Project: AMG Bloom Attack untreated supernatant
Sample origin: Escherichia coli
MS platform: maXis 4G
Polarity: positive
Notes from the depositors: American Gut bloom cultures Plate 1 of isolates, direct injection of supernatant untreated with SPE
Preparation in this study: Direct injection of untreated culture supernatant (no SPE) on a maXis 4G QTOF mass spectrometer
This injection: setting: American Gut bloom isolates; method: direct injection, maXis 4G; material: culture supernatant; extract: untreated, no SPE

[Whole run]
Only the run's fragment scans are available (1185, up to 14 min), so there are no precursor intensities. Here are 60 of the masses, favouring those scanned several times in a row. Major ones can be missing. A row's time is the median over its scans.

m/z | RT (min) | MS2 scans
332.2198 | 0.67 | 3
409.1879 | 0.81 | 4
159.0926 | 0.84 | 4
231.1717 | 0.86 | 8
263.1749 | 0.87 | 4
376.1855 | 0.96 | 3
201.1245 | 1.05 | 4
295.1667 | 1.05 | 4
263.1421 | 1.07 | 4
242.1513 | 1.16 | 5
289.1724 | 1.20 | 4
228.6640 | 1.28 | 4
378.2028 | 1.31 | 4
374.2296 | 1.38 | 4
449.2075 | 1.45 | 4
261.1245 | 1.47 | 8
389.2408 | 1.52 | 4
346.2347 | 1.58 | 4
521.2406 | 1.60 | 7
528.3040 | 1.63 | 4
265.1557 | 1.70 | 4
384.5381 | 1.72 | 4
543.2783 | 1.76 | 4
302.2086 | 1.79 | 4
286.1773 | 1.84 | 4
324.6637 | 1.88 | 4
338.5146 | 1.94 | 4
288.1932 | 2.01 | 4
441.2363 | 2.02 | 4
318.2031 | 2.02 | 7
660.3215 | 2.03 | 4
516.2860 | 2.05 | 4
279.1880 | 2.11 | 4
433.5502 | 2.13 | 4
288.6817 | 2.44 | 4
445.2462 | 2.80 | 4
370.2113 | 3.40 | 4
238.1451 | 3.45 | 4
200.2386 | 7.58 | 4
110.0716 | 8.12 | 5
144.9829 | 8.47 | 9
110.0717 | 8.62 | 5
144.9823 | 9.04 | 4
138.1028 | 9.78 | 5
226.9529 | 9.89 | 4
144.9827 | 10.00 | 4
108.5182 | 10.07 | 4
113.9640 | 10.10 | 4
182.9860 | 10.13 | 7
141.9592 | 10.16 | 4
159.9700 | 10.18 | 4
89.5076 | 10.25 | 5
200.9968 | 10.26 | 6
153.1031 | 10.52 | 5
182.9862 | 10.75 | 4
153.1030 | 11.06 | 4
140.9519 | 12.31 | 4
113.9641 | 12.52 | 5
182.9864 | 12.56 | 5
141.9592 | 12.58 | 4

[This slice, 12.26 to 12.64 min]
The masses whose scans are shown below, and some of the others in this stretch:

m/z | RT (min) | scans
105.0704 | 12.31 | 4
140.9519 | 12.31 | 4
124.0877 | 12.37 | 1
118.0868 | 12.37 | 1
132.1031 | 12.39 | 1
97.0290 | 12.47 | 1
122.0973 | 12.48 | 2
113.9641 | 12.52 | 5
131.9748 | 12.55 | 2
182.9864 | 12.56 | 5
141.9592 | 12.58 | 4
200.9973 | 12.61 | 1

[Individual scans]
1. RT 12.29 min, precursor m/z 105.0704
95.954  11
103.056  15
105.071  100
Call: The ion is C8H9+. This scan alone may not settle the call.

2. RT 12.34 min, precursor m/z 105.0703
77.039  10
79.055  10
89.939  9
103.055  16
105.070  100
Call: The ion is C8H9+.

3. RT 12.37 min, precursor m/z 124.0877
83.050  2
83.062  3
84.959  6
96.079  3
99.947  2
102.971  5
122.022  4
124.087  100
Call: Best ion formula, uncertain: C6H10N3+.

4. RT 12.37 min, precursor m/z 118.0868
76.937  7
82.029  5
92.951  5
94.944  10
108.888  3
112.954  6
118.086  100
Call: Best ion formula, uncertain: C5H12NO2+.

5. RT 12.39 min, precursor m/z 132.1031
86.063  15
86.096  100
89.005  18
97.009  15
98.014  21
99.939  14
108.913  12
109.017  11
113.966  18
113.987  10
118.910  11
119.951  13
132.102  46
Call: Ion C6H14NO2+, likely [M+H]+ of C6H13NO2; structure open. Much of the strong signal is not assigned to this ion.

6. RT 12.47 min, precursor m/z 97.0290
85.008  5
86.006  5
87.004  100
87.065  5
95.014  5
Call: The ion is C5H5O2+. This scan alone may not settle the call. Much of the strong signal is not assigned to this ion.

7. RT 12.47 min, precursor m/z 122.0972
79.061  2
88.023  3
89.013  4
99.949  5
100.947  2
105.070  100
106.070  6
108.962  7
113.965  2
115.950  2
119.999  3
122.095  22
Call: The ion is C8H12N+. This scan alone may not settle the call. Estimated probability 0.95.
Peak formulas, by exact mass: 105.070 C8H9+ (loss of NH3)

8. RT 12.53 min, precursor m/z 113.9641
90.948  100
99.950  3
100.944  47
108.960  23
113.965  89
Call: Reads as inorganic or metal-containing ion. Estimated probability 0.80.

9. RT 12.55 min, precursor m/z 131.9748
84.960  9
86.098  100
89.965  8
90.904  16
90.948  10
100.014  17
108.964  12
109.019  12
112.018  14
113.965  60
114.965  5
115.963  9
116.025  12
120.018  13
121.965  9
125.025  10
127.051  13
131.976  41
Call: Likely iron adduct ion: FeC2H6NO2+. Estimated probability 0.95.

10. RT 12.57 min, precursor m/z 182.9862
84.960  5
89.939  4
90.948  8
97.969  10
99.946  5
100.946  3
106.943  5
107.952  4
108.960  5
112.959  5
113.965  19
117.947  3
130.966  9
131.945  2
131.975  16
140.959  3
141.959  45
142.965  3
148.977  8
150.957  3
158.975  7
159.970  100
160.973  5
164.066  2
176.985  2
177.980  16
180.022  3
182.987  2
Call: Reads as inorganic or metal-containing ion. Estimated probability 0.80.

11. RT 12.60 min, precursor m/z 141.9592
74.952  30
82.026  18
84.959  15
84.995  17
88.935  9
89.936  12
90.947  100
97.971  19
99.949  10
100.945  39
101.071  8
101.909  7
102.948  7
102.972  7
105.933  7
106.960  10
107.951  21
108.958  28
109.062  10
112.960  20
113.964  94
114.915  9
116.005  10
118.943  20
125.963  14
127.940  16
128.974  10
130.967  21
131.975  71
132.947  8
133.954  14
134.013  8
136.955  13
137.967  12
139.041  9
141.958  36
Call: Reads as inorganic or metal-containing ion. Estimated probability 0.80.

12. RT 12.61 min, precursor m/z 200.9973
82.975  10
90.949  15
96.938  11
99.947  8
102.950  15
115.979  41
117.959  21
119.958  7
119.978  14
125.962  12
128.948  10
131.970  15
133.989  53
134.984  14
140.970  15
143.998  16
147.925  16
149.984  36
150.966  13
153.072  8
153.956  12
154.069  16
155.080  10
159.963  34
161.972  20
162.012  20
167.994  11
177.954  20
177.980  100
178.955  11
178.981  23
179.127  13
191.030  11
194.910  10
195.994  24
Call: Reads as inorganic or metal-containing ion. This scan alone may not settle the call. Estimated probability 0.75.

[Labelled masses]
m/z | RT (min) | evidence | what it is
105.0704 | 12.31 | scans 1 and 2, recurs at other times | probably C8H9+ (perhaps background, or a peak's tail)
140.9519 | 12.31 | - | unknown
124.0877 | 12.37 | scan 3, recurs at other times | tentatively C6H10N3+ (perhaps background, or a peak's tail)
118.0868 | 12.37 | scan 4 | tentatively C5H12NO2+
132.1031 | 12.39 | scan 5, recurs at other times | probably C6H13NO2 [M+H]+ (the spectrum may be mixed) (perhaps background, or a peak's tail)
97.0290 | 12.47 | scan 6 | probably C5H5O2+ (the spectrum may be mixed)
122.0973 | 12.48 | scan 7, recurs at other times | probably C8H12N+ (perhaps background, or a peak's tail)
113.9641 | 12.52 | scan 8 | probably an inorganic or metal-containing ion
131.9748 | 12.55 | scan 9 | probably an iron adduct ion
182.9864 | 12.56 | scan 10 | probably an inorganic or metal-containing ion
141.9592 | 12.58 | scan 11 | probably an inorganic or metal-containing ion
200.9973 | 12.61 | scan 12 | probably an inorganic or metal-containing ion